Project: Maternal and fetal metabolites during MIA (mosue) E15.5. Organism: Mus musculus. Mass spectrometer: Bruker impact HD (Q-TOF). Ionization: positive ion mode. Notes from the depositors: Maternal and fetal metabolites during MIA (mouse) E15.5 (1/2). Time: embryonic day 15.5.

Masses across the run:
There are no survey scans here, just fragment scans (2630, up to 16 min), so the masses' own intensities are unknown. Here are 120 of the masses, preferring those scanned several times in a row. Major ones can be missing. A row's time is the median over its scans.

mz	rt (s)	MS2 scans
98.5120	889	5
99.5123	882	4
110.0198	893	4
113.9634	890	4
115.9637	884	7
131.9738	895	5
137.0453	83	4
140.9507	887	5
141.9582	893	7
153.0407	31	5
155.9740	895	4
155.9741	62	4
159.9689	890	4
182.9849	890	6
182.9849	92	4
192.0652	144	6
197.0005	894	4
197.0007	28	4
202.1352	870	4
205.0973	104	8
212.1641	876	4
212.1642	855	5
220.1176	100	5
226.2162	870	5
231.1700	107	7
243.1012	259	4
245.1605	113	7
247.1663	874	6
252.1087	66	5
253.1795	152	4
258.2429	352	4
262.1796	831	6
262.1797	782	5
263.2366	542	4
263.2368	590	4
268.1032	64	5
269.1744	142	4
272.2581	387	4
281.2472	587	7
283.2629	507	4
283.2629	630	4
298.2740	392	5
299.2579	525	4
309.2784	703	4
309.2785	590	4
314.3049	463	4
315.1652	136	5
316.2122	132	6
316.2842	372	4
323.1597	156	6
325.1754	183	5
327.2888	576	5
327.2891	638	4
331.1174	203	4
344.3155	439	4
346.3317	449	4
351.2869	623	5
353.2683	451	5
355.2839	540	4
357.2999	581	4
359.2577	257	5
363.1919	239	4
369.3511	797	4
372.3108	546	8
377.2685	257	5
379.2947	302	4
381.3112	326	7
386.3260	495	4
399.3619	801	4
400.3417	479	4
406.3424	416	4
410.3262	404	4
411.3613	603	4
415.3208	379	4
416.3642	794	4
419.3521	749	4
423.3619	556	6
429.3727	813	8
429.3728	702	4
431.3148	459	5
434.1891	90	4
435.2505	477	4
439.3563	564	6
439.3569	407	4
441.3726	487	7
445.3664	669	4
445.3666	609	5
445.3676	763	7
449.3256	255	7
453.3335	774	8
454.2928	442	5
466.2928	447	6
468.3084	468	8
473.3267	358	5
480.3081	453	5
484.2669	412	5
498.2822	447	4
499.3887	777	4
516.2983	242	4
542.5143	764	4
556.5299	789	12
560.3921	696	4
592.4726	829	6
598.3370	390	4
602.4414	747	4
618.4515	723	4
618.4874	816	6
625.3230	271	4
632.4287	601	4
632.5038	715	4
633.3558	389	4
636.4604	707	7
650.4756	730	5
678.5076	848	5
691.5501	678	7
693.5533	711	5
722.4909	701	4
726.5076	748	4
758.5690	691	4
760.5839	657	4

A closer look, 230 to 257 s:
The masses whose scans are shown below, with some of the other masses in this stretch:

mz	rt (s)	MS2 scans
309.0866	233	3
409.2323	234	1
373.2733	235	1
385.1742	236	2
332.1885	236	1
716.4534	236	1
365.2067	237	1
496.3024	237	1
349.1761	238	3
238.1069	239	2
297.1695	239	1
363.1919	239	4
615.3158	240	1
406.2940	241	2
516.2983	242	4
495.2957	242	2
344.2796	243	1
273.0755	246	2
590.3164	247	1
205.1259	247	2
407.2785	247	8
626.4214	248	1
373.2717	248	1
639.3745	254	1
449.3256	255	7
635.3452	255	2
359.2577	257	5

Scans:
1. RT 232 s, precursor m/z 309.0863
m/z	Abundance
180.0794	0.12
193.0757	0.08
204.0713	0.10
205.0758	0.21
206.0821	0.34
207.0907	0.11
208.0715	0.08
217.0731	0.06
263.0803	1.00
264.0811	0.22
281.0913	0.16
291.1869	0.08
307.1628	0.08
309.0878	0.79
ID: C17H13N2O4+; most likely C17H12N2O4 as [M+H]+. No structure assigned. (p = 0.87).
Assigned peaks: m/z 309.0878 C17H13N2O4+ (precursor); m/z 281.0913 C16H13N2O3+ loss of CO; m/z 263.0803 C16H11N2O2+ loss of CH2O2; m/z 207.0907 C14H11N2+; m/z 205.0758 C14H9N2+; m/z 193.0757 C13H9N2+
Possible structures for C17H12N2O4 [M+H]+ (probability): Flazin, O=C(O)c1cc2c([nH]c3ccccc32)c(-c2ccc(CO)o2)n1 (49%); something else (51%)

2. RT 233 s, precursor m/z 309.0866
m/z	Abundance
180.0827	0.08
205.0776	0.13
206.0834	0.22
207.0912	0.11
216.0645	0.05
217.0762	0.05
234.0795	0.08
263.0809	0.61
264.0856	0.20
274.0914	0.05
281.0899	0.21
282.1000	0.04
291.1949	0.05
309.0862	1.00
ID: Likely Flazin, O=C(O)c1cc2c([nH]c3ccccc32)c(-c2ccc(CO)o2)n1 (C17H12N2O4, [M+H]+). (p = 0.79). Likely class: Harmala alkaloids.
Assigned peaks: m/z 309.0862 C17H13N2O4+ (precursor); m/z 263.0809 C16H11N2O2+ loss of CH2O2; m/z 217.0762 C15H9N2+ loss of C2H4O4; m/z 216.0645 C12H10NO3+ loss of C5H3NO; m/z 207.0912 C14H11N2+; m/z 206.0834 C14H10N2+•
Possible structures for C17H12N2O4 [M+H]+ (probability): Flazin, O=C(O)c1cc2c([nH]c3ccccc32)c(-c2ccc(CO)o2)n1 (79%); something else (21%)

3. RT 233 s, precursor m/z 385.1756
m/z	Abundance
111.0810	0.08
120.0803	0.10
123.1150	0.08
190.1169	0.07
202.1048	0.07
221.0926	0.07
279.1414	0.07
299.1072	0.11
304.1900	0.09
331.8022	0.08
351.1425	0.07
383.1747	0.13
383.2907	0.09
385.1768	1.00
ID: Ion formula probably C21H25N2O5+.

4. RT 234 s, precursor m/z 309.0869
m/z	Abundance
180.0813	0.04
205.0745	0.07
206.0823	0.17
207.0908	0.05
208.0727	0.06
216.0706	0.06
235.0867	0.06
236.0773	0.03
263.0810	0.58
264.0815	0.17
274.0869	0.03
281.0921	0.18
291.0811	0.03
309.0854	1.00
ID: Likely Flazin, O=C(O)c1cc2c([nH]c3ccccc32)c(-c2ccc(CO)o2)n1 (C17H12N2O4, [M+H]+). (p = 0.78). Likely class: Harmala alkaloids.
Assigned peaks: m/z 309.0854 C17H13N2O4+ (precursor); m/z 281.0921 C16H13N2O3+ loss of CO; m/z 263.0810 C16H11N2O2+ loss of CH2O2; m/z 235.0867 C15H11N2O+ loss of C2H2O3; m/z 207.0908 C14H11N2+; m/z 180.0813 C13H10N+
Possible structures for C17H12N2O4 [M+H]+ (probability): Flazin, O=C(O)c1cc2c([nH]c3ccccc32)c(-c2ccc(CO)o2)n1 (78%); something else (22%)

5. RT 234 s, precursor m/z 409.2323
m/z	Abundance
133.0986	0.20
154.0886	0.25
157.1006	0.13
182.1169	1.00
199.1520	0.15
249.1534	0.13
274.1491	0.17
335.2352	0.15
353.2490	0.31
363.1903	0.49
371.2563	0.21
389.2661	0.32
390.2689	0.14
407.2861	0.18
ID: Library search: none. No formula scored well. Losses from the precursor: C2H6O to 363.1903. Fragments with one fitting formula: 157.1006 C12H13+.

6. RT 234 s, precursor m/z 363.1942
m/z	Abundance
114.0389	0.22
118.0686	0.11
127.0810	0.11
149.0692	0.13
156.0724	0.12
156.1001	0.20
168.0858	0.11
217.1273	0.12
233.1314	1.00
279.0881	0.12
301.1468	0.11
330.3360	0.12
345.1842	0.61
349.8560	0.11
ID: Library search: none. Candidate ion formulas, none certain: C16H31N2O5S+, score 0.26. Losses from the precursor: H2O to 345.1842.

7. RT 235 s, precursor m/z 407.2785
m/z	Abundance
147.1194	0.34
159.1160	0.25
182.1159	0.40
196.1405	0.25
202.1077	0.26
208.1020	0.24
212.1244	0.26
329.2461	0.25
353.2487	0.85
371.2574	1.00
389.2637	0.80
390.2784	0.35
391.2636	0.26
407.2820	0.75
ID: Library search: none. No formula scored well. Losses from the precursor: 2 H2O to 371.2574. Fragments with one fitting formula: 159.1160 C12H15+.

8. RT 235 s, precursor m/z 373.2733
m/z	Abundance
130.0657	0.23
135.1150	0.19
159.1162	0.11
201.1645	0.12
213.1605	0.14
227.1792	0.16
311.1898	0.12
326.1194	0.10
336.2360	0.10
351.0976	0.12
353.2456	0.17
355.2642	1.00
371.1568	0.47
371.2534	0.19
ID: Composition C24H37O3+; not identified further.

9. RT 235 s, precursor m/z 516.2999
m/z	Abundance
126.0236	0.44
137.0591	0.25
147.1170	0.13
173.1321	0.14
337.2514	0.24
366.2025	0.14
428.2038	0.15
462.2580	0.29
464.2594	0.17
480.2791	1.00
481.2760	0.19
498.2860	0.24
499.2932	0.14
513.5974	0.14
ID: Composition C26H46NO7S+; not identified further.

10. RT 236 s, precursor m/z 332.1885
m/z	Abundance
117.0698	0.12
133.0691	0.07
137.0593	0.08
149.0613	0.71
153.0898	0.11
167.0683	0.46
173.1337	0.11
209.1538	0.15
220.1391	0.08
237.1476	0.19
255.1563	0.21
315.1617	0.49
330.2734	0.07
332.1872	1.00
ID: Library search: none. No formula scored well. Losses from the precursor: NH3 to 315.1617. Fragments with one fitting formula: 117.0698 C9H9+.

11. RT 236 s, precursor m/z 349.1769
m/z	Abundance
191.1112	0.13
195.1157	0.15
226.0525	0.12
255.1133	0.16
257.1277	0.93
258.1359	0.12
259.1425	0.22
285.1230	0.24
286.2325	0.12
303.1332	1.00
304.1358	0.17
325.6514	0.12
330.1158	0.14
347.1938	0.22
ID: Ion formula probably C18H25N2O5+. A better scan would help confirm this. (p = 0.67).
Assigned peaks: m/z 303.1332 C16H19N2O4+ loss of C2H6O; m/z 285.1230 C16H17N2O3+; m/z 258.1359 C15H18N2O2+•; m/z 257.1277 C15H17N2O2+ loss of C3H8O3; m/z 255.1133 C15H15N2O2+; m/z 195.1157 C15H15+

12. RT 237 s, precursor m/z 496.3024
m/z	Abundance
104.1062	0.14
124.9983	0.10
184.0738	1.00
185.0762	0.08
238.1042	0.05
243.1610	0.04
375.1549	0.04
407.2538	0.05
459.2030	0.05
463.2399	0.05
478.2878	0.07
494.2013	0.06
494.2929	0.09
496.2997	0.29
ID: Probably PC 15:0, C23H46NO8P, as [M+H]+. (p = 0.75).
Assigned peaks: m/z 407.2538 C20H40O6P+ loss of C3H7NO2; m/z 184.0738 C5H15NO4P+; m/z 104.1062 C5H14NO+

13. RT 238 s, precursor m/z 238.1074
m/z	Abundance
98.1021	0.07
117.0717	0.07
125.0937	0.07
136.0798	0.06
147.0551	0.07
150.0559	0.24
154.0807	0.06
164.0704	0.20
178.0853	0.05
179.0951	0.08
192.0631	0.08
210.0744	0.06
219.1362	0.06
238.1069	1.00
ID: Ion formula probably C12H16NO4+. The call may need more than this one scan.

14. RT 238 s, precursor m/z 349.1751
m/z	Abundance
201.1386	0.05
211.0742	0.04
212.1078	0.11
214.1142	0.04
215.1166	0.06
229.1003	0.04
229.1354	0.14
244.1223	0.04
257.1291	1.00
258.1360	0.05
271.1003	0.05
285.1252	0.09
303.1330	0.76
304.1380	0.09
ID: Ion formula probably C18H25N2O5+.

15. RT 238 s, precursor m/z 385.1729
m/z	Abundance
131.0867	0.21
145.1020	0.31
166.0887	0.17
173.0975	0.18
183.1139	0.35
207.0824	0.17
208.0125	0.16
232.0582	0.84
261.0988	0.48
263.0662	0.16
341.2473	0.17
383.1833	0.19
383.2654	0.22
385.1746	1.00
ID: Ion formula probably C19H26N2NaO5+. Another ion of the same compound would help confirm this.

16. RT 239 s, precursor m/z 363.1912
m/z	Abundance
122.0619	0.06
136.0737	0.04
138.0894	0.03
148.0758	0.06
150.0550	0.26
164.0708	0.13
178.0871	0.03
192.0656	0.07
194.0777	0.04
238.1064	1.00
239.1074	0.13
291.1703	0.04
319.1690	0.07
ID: Ion formula probably C19H27N2O5+. (p = 0.51).
Assigned peaks: m/z 291.1703 C16H23N2O3+ loss of C3H4O2; m/z 238.1064 C12H16NO4+; m/z 192.0656 C10H10NO3+; m/z 164.0708 C9H10NO2+; m/z 150.0550 C8H8NO2+; m/z 148.0758 C9H10NO+

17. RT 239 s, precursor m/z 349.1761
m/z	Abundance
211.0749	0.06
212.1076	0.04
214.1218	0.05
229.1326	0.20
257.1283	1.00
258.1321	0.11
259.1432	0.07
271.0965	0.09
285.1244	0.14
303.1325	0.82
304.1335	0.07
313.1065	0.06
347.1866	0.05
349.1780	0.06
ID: Ion formula probably C18H25N2O5+. (p = 0.72).
Assigned peaks: m/z 349.1780 C18H25N2O5+ (precursor); m/z 303.1325 C16H19N2O4+ loss of C2H6O; m/z 271.0965 C16H15O4+; m/z 259.1432 C15H19N2O2+ loss of C3H6O3; m/z 257.1283 C15H17N2O2+ loss of C3H8O3; m/z 229.1326 C14H17N2O+; m/z 214.1218 C14H16NO+; m/z 212.1076 C14H14NO+

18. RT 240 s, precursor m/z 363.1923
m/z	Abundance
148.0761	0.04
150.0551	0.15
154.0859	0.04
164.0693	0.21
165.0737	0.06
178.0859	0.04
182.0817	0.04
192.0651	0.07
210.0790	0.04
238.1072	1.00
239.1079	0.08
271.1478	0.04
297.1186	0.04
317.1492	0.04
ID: Ion formula probably C19H27N2O5+. (p = 0.51).
Assigned peaks: m/z 317.1492 C17H21N2O4+ loss of C2H6O; m/z 238.1072 C12H16NO4+; m/z 192.0651 C10H10NO3+; m/z 182.0817 C9H12NO3+; m/z 154.0859 C8H12NO2+; m/z 150.0551 C8H8NO2+; m/z 148.0761 C9H10NO+

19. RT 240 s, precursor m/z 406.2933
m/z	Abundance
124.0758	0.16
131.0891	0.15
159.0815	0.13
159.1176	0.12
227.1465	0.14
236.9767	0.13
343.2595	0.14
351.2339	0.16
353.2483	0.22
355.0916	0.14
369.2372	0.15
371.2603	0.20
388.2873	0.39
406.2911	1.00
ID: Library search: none. No formula scored well. Fragments with one fitting formula: 124.0758 C7H10NO+.

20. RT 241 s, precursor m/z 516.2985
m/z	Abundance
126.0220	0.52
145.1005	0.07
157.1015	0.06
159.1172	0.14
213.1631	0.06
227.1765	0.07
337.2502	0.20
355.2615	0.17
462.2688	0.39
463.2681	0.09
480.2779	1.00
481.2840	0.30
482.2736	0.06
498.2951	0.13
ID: [M+H]+ of C26H45NO7S: taurohyocholic acid, CC(CCC(=O)NCCS(=O)(=O)O)C1CCC2C3C(O)C(O)C4CC(O)CCC4(C)C3CCC12C, or an isomer much like it. (p = 0.92). Likely class: Steroids and steroid derivatives.
Assigned peaks: m/z 480.2779 C26H42NO5S+ loss of 2 H2O; m/z 355.2615 C24H35O2+; m/z 213.1631 C16H21+; m/z 159.1172 C12H15+; m/z 157.1015 C12H13+; m/z 145.1005 C11H13+; m/z 126.0220 C2H8NO3S+
Possible structures for C26H45NO7S [M+H]+ (probability): taurohyocholic acid, CC(CCC(=O)NCCS(=O)(=O)O)C1CCC2C3C(O)C(O)C4CC(O)CCC4(C)C3CCC12C (27%); CC(CCC(=O)NCCS(=O)(=O)O)C1CCC2C3CC(O)C4CC(O)CCC4(C)C3CC(O)C12C (7%); CC(CCC(=O)NCCS(=O)(=O)O)C1CCC2C3(O)CCC4CC(O)CCC4(C)C3CC(O)C12C (5%); something else (61%)

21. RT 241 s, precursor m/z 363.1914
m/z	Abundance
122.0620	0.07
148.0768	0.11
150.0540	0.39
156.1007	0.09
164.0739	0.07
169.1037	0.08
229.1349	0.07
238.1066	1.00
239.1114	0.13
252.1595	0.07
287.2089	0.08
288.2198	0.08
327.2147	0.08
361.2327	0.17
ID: C19H27N2O5+; most likely C19H26N2O5 as [M+H]+. No structure assigned. (p = 0.73).
Assigned peaks: m/z 252.1595 C14H22NO3+; m/z 238.1066 C12H16NO4+; m/z 156.1007 C8H14NO2+; m/z 150.0540 C8H8NO2+

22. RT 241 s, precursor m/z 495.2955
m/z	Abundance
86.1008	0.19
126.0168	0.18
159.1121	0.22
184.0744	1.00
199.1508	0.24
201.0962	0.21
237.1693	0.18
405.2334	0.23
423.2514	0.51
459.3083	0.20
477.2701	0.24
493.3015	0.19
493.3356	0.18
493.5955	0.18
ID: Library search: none. No formula scored well. Fragments with one fitting formula: 159.1121 C7H15N2O2+.

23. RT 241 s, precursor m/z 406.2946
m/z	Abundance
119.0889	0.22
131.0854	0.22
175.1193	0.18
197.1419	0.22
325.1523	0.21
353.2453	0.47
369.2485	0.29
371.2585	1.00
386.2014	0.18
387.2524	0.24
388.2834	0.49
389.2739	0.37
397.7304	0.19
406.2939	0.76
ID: Composition C24H40NO4+; not identified further.

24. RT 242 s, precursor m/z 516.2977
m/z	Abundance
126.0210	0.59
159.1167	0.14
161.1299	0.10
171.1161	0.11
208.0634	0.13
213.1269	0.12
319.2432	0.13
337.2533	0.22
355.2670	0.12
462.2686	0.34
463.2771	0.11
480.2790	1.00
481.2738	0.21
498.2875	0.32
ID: Composition C26H46NO7S+; not identified further.

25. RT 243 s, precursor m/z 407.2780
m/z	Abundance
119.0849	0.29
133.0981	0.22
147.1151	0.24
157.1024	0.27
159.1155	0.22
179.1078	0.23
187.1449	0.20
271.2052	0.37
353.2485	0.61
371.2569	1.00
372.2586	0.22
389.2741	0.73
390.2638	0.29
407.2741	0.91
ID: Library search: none. No formula scored well. Losses from the precursor: 2 H2O to 371.2569. Fragments with one fitting formula: 119.0849 C9H11+.

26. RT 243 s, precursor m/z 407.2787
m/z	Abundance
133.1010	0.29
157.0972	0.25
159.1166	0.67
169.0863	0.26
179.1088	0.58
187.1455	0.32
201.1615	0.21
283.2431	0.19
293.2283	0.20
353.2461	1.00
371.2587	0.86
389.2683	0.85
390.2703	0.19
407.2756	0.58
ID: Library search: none. Candidate ion formulas, none certain: C24H39O5+, score 0.87. If C24H39O5+: fragment formulas: 389.2683 C24H37O4+, 371.2587 C24H35O3+, 353.2461 C24H33O2+, 169.0863 C9H13O3+, 159.1166 C12H15+, 133.1010 C10H13+. Losses from the precursor: H2O to 389.2683, 3 H2O to 353.2461.

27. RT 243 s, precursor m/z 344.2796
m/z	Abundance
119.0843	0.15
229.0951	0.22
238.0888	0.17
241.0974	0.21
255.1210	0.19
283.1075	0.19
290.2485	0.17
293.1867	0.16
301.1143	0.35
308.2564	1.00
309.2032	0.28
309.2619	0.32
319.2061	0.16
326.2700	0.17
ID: Composition C19H38NO4+; not identified further. Some main peaks are unassigned, so the spectrum may be mixed.

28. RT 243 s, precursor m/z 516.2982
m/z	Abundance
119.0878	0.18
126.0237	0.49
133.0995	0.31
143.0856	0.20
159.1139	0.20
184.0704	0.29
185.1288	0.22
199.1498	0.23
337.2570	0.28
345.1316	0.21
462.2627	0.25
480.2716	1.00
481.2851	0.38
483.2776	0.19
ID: Composition C26H46NO7S+; not identified further.

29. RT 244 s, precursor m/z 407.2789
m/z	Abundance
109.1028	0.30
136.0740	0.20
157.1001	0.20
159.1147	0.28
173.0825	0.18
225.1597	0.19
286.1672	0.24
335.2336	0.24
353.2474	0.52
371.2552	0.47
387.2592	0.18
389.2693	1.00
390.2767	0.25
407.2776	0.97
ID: C24H39O5+; most likely C24H38O5 as [M+H]+. No structure assigned.

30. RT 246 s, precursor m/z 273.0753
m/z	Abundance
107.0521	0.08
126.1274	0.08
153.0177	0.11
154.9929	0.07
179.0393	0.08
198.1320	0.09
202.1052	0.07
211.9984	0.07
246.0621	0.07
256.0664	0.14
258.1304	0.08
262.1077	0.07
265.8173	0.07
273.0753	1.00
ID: Ion formula probably C15H13O5+.

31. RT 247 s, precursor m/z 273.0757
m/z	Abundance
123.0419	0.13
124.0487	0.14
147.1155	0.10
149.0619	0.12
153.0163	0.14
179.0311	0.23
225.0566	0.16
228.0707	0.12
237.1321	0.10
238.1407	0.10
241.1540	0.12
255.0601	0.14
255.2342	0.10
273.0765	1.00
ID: Ion formula probably C15H13O5+. Some main peaks are unassigned, so the spectrum may be mixed.

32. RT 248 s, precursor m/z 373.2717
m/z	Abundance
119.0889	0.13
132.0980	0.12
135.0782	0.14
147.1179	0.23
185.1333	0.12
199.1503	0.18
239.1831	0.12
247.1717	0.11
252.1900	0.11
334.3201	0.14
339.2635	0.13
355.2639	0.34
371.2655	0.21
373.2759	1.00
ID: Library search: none. No formula scored well.

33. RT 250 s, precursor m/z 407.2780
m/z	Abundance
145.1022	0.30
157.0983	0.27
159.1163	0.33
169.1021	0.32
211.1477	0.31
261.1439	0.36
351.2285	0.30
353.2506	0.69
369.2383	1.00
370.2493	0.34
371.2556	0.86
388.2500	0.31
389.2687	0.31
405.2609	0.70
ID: Ion formula probably C24H39O5+.

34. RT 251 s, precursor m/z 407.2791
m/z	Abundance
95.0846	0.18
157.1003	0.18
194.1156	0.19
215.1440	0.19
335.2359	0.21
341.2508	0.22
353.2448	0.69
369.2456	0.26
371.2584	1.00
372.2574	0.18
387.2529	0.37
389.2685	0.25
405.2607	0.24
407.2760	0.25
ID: Composition C24H39O5+; not identified further.

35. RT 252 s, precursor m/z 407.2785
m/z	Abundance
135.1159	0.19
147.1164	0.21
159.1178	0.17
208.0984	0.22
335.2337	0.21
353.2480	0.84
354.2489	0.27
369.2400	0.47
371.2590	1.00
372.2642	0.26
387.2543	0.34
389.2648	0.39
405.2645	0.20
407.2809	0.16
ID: C24H39O5+; most likely C24H38O5 as [M+H]+. No structure assigned.

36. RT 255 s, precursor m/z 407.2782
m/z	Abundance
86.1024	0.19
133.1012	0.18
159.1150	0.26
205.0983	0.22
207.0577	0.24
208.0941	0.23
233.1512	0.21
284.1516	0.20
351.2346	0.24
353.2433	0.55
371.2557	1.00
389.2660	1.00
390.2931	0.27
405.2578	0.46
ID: C24H39O5+; most likely C24H38O5 as [M+H]+. No structure assigned. Some main peaks are unassigned, so the spectrum may be mixed.

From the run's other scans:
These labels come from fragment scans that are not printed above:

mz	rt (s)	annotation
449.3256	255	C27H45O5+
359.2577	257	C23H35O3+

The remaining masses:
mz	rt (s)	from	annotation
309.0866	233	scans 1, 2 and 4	likely Flazin, C17H12N2O4 [M+H]+
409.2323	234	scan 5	not assigned
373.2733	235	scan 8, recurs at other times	probably C24H37O3+ (perhaps background, or a peak's tail)
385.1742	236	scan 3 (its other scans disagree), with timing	tentatively C21H25N2O5+, though it may just be [M+Na]+ of the molecule that gives 363.1919 (C19H26N2O5)
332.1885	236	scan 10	not assigned
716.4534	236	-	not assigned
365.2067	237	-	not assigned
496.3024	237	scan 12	likely PC 15:0, C23H46NO8P [M+H]+
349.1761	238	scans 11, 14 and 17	tentatively C18H25N2O5+
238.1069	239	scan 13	tentatively C12H16NO4+
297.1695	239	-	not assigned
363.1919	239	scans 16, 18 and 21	probably C19H26N2O5 [M+H]+
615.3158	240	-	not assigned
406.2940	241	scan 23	probably C24H40NO4+
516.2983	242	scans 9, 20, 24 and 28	taurohyocholic acid or an isomer, C26H45NO7S [M+H]+
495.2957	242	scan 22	not assigned
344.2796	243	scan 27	probably C19H38NO4+ (the spectrum may be mixed)
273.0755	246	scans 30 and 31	tentatively C15H13O5+
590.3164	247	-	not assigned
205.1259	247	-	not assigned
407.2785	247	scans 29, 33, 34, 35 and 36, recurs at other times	probably C24H38O5 [M+H]+ (perhaps background, or a peak's tail)
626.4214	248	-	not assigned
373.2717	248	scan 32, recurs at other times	not assigned (perhaps background, or a peak's tail)
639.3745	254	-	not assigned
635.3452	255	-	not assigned